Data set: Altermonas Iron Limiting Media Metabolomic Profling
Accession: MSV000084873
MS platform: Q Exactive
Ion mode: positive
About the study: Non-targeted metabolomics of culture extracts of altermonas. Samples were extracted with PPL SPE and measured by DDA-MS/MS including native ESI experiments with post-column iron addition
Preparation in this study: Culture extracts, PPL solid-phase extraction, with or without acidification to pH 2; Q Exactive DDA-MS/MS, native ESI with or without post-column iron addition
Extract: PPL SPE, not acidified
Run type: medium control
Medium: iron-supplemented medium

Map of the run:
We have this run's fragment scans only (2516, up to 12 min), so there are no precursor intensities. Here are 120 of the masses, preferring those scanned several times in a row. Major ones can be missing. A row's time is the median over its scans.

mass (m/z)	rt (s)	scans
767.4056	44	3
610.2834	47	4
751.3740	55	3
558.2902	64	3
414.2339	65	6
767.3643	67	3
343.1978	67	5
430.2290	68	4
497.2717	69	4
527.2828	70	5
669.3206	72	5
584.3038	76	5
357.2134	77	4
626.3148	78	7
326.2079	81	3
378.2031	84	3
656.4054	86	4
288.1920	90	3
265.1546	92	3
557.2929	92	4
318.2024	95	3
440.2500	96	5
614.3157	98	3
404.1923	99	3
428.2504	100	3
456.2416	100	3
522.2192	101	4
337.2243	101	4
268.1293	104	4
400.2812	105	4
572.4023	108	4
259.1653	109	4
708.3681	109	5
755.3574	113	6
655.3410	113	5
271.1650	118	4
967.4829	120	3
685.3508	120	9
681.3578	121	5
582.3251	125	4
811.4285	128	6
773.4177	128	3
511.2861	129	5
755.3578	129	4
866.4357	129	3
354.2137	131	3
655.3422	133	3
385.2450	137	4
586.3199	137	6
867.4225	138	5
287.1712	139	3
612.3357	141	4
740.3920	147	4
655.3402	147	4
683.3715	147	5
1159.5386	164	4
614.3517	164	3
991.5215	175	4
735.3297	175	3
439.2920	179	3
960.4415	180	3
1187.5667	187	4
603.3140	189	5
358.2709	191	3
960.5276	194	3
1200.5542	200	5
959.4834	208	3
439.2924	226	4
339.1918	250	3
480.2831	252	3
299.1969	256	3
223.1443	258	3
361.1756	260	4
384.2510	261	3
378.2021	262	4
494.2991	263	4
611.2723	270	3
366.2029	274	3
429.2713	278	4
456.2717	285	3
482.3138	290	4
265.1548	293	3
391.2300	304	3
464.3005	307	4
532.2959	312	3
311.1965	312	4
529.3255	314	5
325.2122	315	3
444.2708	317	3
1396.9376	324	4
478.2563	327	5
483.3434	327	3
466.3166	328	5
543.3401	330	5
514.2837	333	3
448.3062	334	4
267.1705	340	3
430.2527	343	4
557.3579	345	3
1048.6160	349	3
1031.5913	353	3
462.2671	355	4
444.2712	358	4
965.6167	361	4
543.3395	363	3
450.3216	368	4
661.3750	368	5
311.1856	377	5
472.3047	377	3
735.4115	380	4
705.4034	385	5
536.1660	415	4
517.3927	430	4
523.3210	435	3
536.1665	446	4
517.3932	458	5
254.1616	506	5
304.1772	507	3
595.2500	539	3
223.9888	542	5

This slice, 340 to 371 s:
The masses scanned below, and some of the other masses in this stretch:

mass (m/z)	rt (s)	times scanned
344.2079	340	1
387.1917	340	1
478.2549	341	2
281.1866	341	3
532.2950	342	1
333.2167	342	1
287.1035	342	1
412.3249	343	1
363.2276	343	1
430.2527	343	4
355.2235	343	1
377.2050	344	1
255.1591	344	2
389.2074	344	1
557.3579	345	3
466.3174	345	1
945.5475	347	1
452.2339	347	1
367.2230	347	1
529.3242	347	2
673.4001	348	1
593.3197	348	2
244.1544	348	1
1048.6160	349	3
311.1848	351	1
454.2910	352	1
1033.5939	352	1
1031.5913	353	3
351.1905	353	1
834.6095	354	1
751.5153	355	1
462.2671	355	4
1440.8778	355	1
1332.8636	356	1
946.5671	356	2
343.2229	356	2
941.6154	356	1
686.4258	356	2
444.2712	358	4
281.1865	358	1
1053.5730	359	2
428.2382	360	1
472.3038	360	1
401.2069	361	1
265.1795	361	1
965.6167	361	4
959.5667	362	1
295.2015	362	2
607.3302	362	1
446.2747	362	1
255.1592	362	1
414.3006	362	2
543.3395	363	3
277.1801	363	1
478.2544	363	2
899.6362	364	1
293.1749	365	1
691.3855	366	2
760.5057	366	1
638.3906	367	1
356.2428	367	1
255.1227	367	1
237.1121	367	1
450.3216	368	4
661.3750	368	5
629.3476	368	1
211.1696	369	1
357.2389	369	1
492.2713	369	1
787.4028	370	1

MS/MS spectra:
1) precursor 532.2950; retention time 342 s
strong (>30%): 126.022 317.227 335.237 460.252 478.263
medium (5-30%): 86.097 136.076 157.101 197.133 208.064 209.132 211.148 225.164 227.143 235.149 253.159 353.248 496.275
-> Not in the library, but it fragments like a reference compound (CC(CCC(=O)NCCS(=O)(=O)O)C1CCC2C3C(O)CC4CC(=O)CCC4(C)C3CC(O)C12C) offset by +18.0106 = +H2O. Ion formula C26H46NO8S+. Most simply water added: a hydrated form, or a less dehydrated ion of the same compound, position undetermined. The scaffold is a hypothesis.
Fragment ions: m/z 126.022 C2H8NO3S+; m/z 157.101 C12H13+; m/z 197.133 C15H17+; m/z 208.064 C7H14NO4S+; m/z 209.132 C16H17+; m/z 211.148 C16H19+; m/z 225.164 C17H21+; m/z 227.143 C16H19O+; m/z 235.149 C18H19+; m/z 253.159 C18H21O+; m/z 317.227 C24H29+; m/z 335.237 C24H31O+; m/z 353.248 C24H33O2+; m/z 460.252 C26H38NO4S+; m/z 478.263 C26H40NO5S+ (3 H2O lost); m/z 496.275 C26H42NO6S+ (2 H2O lost)

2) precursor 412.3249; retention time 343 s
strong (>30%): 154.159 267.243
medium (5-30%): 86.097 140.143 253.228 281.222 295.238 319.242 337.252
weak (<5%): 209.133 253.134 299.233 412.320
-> By mass alone: 154.159 C10H20N+, 140.143 C9H18N+, 86.097 C5H12N+.

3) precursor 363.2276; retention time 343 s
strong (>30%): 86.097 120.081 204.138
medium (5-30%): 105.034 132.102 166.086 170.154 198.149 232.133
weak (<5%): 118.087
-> Level 3: related to the [M+H]+ ion of Phe-C6:0, CCCCCC(=O)NC(Cc1ccccc1)C(=O)O, with +C5H9NO (+99.0684 Da). Ion C20H31N2O4+, neutral C20H30N2O4. The formula is firmer than the structure.
Fragment ions: m/z 86.097 C5H12N+; m/z 120.081 C8H10N+; m/z 132.102 C6H14NO2+; m/z 166.086 C9H12NO2+; m/z 170.154 C10H20NO+; m/z 198.149 C11H20NO2+; m/z 204.138 C13H18NO+; m/z 232.133 C14H18NO2+

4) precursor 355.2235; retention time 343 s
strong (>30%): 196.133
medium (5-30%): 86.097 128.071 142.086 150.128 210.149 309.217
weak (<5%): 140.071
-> Likely formula C18H30N2O5 ([M+H]+, ion C18H31N2O5+). Class: Carboxylic acids and derivatives.
Fragment ions: m/z 86.097 C5H12N+; m/z 128.071 C6H10NO2+; m/z 142.086 C7H12NO2+; m/z 150.128 C10H16N+; m/z 196.133 C11H18NO2+; m/z 210.149 C12H20NO2+; m/z 309.217 C17H29N2O3+ (CH2O2 lost)

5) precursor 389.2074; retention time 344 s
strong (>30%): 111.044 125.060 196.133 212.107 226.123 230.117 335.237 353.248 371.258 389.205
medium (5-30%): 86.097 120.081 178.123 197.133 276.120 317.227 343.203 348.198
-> Neutral losses: CH2O2 to 343.203. By mass alone: 125.060 C7H9O2+, 120.081 C8H10N+, 111.044 C6H7O2+, 86.097 C5H12N+. Possible markers: 120.081 (phenylalanine immonium), 86.097 (leucine or isoleucine immonium).

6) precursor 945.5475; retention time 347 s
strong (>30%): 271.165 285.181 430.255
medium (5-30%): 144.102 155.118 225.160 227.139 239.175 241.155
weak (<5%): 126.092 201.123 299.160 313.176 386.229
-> By mass alone: 155.118 C8H15N2O+, 144.102 C7H14NO2+.

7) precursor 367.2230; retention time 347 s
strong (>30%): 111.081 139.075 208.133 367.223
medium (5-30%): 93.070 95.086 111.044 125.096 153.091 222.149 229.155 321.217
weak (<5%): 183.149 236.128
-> Likely formula C19H30N2O5 ([M+H]+, ion C19H31N2O5+). Class: Carboxylic acids and derivatives.
Fragment ions: m/z 93.070 C7H9+; m/z 95.086 C7H11+; m/z 111.044 C6H7O2+; m/z 111.081 C7H11O+; m/z 125.096 C8H13O+; m/z 139.075 C8H11O2+; m/z 153.091 C9H13O2+; m/z 208.133 C12H18NO2+; m/z 222.149 C13H20NO2+; m/z 229.155 C11H21N2O3+; m/z 236.128 C13H18NO3+; m/z 321.217 C18H29N2O3+ (CH2O2 lost); m/z 367.223 C19H31N2O5+ (precursor)

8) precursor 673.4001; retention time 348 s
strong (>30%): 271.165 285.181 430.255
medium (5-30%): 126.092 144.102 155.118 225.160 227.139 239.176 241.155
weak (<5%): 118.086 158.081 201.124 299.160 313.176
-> By mass alone: 155.118 C8H15N2O+, 144.102 C7H14NO2+, 126.092 C7H12NO+.

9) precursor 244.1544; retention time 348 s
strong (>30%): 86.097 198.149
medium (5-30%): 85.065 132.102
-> The ion is C12H22NO4+. Class: Carboxylic acids and derivatives.
Fragment ions: m/z 85.065 C5H9O+; m/z 86.097 C5H12N+; m/z 132.102 C6H14NO2+; m/z 198.149 C11H20NO2+ (CH2O2 lost)

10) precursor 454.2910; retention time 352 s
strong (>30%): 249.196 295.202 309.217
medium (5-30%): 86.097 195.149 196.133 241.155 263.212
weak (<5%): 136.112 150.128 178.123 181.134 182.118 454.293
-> Likely formula C23H39N3O6 ([M+H]+, ion C23H40N3O6+). Class: Carboxylic acids and derivatives.
Fragment ions: m/z 86.097 C5H12N+; m/z 136.112 C9H14N+; m/z 150.128 C10H16N+; m/z 178.123 C11H16NO+; m/z 195.149 C11H19N2O+; m/z 196.133 C11H18NO2+; m/z 241.155 C12H21N2O3+; m/z 249.196 C15H25N2O+; m/z 263.212 C16H27N2O+; m/z 295.202 C16H27N2O3+; m/z 309.217 C17H29N2O3+; m/z 454.293 C23H40N3O6+ (precursor)

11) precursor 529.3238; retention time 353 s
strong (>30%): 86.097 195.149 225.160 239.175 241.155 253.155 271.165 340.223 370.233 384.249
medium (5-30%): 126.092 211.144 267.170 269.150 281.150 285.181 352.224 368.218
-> Candidate ion formulas, none certain: C25H45N4O8+ 0.12. By mass alone: 126.092 C7H12NO+, 86.097 C5H12N+. Possible markers: 86.097 (leucine or isoleucine immonium).

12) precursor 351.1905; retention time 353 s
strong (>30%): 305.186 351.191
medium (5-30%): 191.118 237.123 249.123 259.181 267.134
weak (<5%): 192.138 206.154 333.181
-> Likely formula C18H26N2O5 ([M+H]+, ion C18H27N2O5+). Class: Carboxylic acids and derivatives.
Fragment ions: m/z 191.118 C11H15N2O+; m/z 206.154 C13H20NO+; m/z 237.123 C12H17N2O3+; m/z 249.123 C13H17N2O3+; m/z 259.181 C16H23N2O+ (C2H4O4 lost); m/z 267.134 C13H19N2O4+ (C5H8O lost); m/z 305.186 C17H25N2O3+ (CH2O2 lost); m/z 351.191 C18H27N2O5+ (precursor)

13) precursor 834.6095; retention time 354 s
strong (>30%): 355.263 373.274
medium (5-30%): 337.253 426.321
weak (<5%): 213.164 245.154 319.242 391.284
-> The ion is C48H84NO10+.
Fragment ions: m/z 319.242 C24H31+; m/z 337.253 C24H33O+; m/z 355.263 C24H35O2+; m/z 373.274 C24H37O3+; m/z 426.321 C24H44NO5+

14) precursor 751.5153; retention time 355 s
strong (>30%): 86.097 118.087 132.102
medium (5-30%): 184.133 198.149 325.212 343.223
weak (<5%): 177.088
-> By mass alone: 132.102 C6H14NO2+, 118.087 C5H12NO2+, 86.097 C5H12N+. Possible markers: 86.097 (leucine or isoleucine immonium).

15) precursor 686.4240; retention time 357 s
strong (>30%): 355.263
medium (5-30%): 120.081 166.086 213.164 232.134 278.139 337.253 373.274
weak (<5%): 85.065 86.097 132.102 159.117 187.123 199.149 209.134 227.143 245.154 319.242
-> Ion formula probably C39H60NO9+.
Fragment ions: m/z 86.097 C5H12N+; m/z 120.081 C8H10N+; m/z 166.086 C9H12NO2+; m/z 199.149 C15H19+; m/z 213.164 C16H21+; m/z 232.134 C14H18NO2+; m/z 245.154 C16H21O2+; m/z 278.139 C15H20NO4+; m/z 319.242 C24H31+; m/z 337.253 C24H33O+; m/z 355.263 C24H35O2+; m/z 373.274 C24H37O3+

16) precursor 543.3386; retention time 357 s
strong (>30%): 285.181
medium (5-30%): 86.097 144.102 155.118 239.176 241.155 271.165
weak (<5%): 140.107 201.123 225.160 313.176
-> Candidate ion formulas, none certain: C26H47N4O8+ 0.10. By mass alone: 155.118 C8H15N2O+, 144.102 C7H14NO2+, 86.097 C5H12N+.

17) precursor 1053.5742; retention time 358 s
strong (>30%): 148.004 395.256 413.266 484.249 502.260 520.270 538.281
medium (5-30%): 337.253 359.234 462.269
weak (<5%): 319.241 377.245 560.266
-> The ion is C52H90N2NaO14S2+. Class: Steroids and steroid derivatives.

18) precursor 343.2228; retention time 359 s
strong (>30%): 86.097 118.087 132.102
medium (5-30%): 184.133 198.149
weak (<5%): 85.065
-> Likely formula C17H30N2O5 ([M+H]+, ion C17H31N2O5+). Class: Carboxylic acids and derivatives.
Fragment ions: m/z 85.065 C5H9O+; m/z 86.097 C5H12N+; m/z 118.087 C5H12NO2+; m/z 132.102 C6H14NO2+; m/z 184.133 C10H18NO2+; m/z 198.149 C11H20NO2+
Chance of each structure for C17H30N2O5 [M+H]+: 0.07 CC(C)CC(=O)C(=O)NC(CC(C)C)C(=O)NC(C(=O)O)C(C)C (in silico); 0.03 CCC(C)C(=O)C(=O)NC(CC(C)C)C(=O)NC(C(=O)O)C(C)C (in silico); 0.90 not listed

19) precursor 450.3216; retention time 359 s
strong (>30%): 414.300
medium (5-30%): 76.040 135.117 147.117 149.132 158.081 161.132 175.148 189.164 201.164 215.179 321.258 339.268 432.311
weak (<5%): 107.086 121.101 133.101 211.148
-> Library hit: Glycoursodeoxycholic acid; C26H43NO5; [M+H]+; CC(CCC(=O)NCC(=O)O)C1CCC2C3C(O)CC4CC(O)CCC4(C)C3CCC12C. The isomer glycodeoxycholic acid (CC(CCC(=O)NCC(=O)O)C1CCC2C3CCC4CC(O)CCC4(C)C3CC(O)C12C) fits about as well. Class: Lipids and lipid-like molecules / Steroids and steroid derivatives.
Fragment ions: m/z 76.040 C2H6NO2+; m/z 107.086 C8H11+; m/z 121.101 C9H13+; m/z 133.101 C10H13+; m/z 135.117 C10H15+; m/z 147.117 C11H15+; m/z 149.132 C11H17+; m/z 158.081 C7H12NO3+; m/z 161.132 C12H17+; m/z 175.148 C13H19+; m/z 189.164 C14H21+; m/z 201.164 C15H21+; m/z 211.148 C16H19+; m/z 215.179 C16H23+; m/z 321.258 C24H33+; m/z 339.268 C24H35O+; m/z 414.300 C26H40NO3+ (2 H2O lost); m/z 432.311 C26H42NO4+ (H2O lost)

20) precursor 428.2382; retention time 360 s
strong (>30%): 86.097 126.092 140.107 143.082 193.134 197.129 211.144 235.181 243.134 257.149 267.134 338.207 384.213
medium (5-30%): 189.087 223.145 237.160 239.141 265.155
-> Candidate ion formulas, none certain: C20H34N3O7+ 0.54. If right, neutral C20H33N3O7, [M+H]+. Under C20H34N3O7+: assigned ions: 384.213 C18H30N3O6+, 338.207 C17H28N3O4+, 267.134 C13H19N2O4+, 265.155 C14H21N2O3+, 257.149 C12H21N2O4+, 243.134 C11H19N2O4+, 237.160 C13H21N2O2+, 235.181 C14H23N2O+, 223.145 C12H19N2O2+, 211.144 C11H19N2O2+, 197.129 C10H17N2O2+, 193.134 C11H17N2O+, 189.087 C7H13N2O4+, 143.082 C6H11N2O2+, 140.107 C8H14NO+, 126.092 C7H12NO+, 86.097 C5H12N+.

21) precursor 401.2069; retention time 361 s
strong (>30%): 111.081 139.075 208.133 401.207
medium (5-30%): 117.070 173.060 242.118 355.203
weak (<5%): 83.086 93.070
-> Likely formula C22H28N2O5 ([M+H]+, ion C22H29N2O5+). Class: Carboxylic acids and derivatives.
Fragment ions: m/z 83.086 C6H11+; m/z 93.070 C7H9+; m/z 111.081 C7H11O+; m/z 117.070 C9H9+; m/z 139.075 C8H11O2+; m/z 173.060 C11H9O2+; m/z 208.133 C12H18NO2+; m/z 242.118 C15H16NO2+; m/z 355.203 C21H27N2O3+ (CH2O2 lost); m/z 401.207 C22H29N2O5+ (precursor)

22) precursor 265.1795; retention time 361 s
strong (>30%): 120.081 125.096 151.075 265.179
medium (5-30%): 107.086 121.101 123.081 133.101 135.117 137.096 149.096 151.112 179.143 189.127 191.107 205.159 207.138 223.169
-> Neutral losses: C2H2O to 223.169, C2H4O2 to 205.159. By mass alone: 151.112 C10H15O+, 149.096 C10H13O+, 137.096 C9H13O+, 135.117 C10H15+, 133.101 C10H13+, 125.096 C8H13O+, 123.081 C8H11O+, 121.101 C9H13+, 107.086 C8H11+.

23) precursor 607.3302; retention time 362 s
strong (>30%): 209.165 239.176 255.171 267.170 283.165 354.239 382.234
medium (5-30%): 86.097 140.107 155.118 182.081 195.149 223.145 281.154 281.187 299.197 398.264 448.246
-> By mass alone: 155.118 C8H15N2O+, 140.107 C8H14NO+, 86.097 C5H12N+. Possible markers: 86.097 (leucine or isoleucine immonium).

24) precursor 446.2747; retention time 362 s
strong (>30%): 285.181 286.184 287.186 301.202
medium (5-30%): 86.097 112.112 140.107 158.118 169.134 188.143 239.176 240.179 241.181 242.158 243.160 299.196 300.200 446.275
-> By mass alone: 169.134 C9H17N2O+, 158.118 C8H16NO2+, 140.107 C8H14NO+, 112.112 C7H14N+, 86.097 C5H12N+.

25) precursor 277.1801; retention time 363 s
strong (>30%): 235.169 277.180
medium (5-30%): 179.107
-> The ion is C17H25O3+.
Fragment ions: m/z 179.107 C11H15O2+ (C6H10O lost); m/z 235.169 C15H23O2+ (C2H2O lost); m/z 277.180 C17H25O3+ (precursor)

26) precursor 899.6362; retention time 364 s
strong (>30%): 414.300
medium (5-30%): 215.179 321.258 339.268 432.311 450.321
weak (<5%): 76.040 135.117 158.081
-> Appears at about the same time as scan 19, and together they fit one molecule, C26H43NO5, as [M+H]+ there and [2M+H]+ here. That would make the ion C52H87N2O10+.
Fragment ions: m/z 76.040 C2H6NO2+; m/z 215.179 C16H23+; m/z 321.258 C24H33+; m/z 339.268 C24H35O+; m/z 414.300 C26H40NO3+; m/z 432.311 C26H42NO4+; m/z 450.321 C26H44NO5+

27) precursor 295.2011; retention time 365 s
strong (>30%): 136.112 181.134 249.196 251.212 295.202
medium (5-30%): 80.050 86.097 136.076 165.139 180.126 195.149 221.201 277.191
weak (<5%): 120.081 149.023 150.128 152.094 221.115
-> Ion formula probably C16H27N2O3+. A better scan would help confirm this.
Fragment ions: m/z 80.050 C5H6N+; m/z 86.097 C5H12N+; m/z 120.081 C8H10N+; m/z 136.076 C8H10NO+; m/z 136.112 C9H14N+; m/z 150.128 C10H16N+; m/z 165.139 C10H17N2+; m/z 181.134 C10H17N2O+; m/z 195.149 C11H19N2O+; m/z 221.201 C14H25N2+ (C2H2O3 lost); m/z 249.196 C15H25N2O+ (CH2O2 lost); m/z 251.212 C15H27N2O+ (CO2 lost); m/z 277.191 C16H25N2O2+ (H2O lost); m/z 295.202 C16H27N2O3+ (precursor)

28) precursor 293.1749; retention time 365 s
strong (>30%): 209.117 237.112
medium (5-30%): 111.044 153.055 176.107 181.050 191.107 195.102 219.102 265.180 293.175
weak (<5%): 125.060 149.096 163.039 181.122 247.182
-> The ion is C17H25O4+.
Fragment ions: m/z 111.044 C6H7O2+; m/z 153.055 C8H9O3+; m/z 181.050 C9H9O4+; m/z 181.122 C11H17O2+; m/z 191.107 C12H15O2+; m/z 195.102 C11H15O3+ (C6H10O lost); m/z 209.117 C12H17O3+ (C5H8O lost); m/z 219.102 C13H15O3+ (C4H10O lost); m/z 237.112 C13H17O4+ (C4H8 lost); m/z 265.180 C16H25O3+ (CO lost); m/z 293.175 C17H25O4+ (precursor)

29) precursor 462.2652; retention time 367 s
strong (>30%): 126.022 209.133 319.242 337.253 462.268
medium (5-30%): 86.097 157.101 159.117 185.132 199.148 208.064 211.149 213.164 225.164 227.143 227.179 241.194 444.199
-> Ion formula probably C26H40NO4S+.
Fragment ions: m/z 86.097 C5H12N+; m/z 126.022 C2H8NO3S+; m/z 157.101 C12H13+; m/z 159.117 C12H15+; m/z 185.132 C14H17+; m/z 199.148 C15H19+; m/z 208.064 C7H14NO4S+; m/z 209.133 C16H17+; m/z 211.149 C16H19+; m/z 213.164 C16H21+; m/z 225.164 C17H21+; m/z 227.143 C16H19O+; m/z 227.179 C17H23+; m/z 319.242 C24H31+; m/z 337.253 C24H33O+; m/z 462.268 C26H40NO4S+ (precursor)

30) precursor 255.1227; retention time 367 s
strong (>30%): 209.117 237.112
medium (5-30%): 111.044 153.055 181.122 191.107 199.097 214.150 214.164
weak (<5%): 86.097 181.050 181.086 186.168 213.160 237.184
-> The ion is C13H19O5+.
Fragment ions: m/z 111.044 C6H7O2+; m/z 153.055 C8H9O3+; m/z 181.050 C9H9O4+ (C4H10O lost); m/z 181.122 C11H17O2+ (C2H2O3 lost); m/z 191.107 C12H15O2+ (CH2O2 + H2O lost); m/z 199.097 C10H15O4+ (C3H4O lost); m/z 209.117 C12H17O3+ (CH2O2 lost); m/z 237.112 C13H17O4+ (H2O lost)

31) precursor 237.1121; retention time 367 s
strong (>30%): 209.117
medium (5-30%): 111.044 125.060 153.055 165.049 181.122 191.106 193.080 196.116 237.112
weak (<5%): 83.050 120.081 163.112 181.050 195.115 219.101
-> The ion is C13H17O4+.
Fragment ions: m/z 83.050 C5H7O+; m/z 111.044 C6H7O2+; m/z 125.060 C7H9O2+; m/z 153.055 C8H9O3+ (C5H8O lost); m/z 163.112 C11H15O+ (C2H2O3 lost); m/z 181.050 C9H9O4+ (C4H8 lost); m/z 181.122 C11H17O2+ (C2O2 lost); m/z 191.106 C12H15O2+ (CH2O2 lost); m/z 209.117 C12H17O3+ (CO lost); m/z 237.112 C13H17O4+ (precursor)

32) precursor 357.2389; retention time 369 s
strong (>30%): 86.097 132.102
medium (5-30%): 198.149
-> Likely formula C18H32N2O5 ([M+H]+, ion C18H33N2O5+). Class: Carboxylic acids and derivatives.
Fragment ions: m/z 86.097 C5H12N+; m/z 132.102 C6H14NO2+; m/z 198.149 C11H20NO2+

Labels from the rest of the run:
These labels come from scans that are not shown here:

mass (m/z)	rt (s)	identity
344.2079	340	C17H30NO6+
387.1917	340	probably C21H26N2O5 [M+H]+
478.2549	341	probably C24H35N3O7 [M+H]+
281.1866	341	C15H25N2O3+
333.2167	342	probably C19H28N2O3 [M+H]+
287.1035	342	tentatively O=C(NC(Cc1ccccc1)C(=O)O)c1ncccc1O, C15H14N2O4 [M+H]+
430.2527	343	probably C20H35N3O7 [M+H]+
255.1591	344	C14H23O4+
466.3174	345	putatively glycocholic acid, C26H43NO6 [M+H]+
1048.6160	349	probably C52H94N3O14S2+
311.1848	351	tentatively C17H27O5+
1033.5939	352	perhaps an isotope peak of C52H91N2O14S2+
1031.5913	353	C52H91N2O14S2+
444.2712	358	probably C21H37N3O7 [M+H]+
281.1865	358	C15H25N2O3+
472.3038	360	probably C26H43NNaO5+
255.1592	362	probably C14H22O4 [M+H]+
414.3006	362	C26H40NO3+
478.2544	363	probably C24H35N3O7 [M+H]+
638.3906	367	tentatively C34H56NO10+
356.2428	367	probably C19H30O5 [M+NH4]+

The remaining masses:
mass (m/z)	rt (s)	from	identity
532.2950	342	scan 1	C26H46NO8S+
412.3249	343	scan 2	unassigned
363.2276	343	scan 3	probably C20H30N2O4 [M+H]+
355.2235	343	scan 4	probably C18H30N2O5 [M+H]+
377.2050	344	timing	probably [M+Na]+ of the molecule that gives 355.2235 (C18H30N2O5)
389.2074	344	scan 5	unassigned
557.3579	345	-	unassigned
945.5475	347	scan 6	unassigned
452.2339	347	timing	probably [M+Na]+ of the molecule that gives 430.2527 (C20H35N3O7)
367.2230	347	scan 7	probably C19H30N2O5 [M+H]+
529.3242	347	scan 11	unassigned
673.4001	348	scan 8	unassigned
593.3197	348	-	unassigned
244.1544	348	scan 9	C12H22NO4+
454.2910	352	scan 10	probably C23H39N3O6 [M+H]+
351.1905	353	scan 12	probably C18H26N2O5 [M+H]+
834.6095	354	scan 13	C48H84NO10+
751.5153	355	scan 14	unassigned
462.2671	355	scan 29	tentatively C26H40NO4S+
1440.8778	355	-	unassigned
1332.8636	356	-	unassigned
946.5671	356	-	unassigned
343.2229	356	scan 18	probably C17H30N2O5 [M+H]+
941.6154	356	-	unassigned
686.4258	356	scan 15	tentatively C39H60NO9+
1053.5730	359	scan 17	C52H90N2NaO14S2+
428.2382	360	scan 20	unassigned
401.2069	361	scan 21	probably C22H28N2O5 [M+H]+
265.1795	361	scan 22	unassigned
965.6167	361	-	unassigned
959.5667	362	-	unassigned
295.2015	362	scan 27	tentatively C16H27N2O3+
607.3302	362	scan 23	unassigned
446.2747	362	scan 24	unassigned
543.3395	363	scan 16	unassigned
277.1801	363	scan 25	C17H25O3+
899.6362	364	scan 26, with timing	probably [2M+H]+ of the molecule that gives 450.3216 (putatively Glycoursodeoxycholic acid or an isomer)
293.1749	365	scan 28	C17H25O4+
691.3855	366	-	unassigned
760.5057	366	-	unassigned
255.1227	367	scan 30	C13H19O5+
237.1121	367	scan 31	C13H17O4+
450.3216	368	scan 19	putatively Glycoursodeoxycholic acid or an isomer, C26H43NO5 [M+H]+
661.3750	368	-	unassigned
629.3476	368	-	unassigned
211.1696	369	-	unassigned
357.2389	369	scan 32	probably C18H32N2O5 [M+H]+
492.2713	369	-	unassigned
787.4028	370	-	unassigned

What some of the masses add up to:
- At 343 s, 2 masses probably come from one molecule, C20H35N3O7: 430.2527 [M+H]+ and 452.2339 [M+Na]+.
- At 343 s, 2 masses probably come from one molecule, C18H30N2O5: 355.2235 [M+H]+ and 377.2050 [M+Na]+.
- At 368 s, 2 masses probably come from one molecule, putatively Glycoursodeoxycholic acid or an isomer (C26H43NO5): 450.3216 [M+H]+ and 899.6362 [2M+H]+.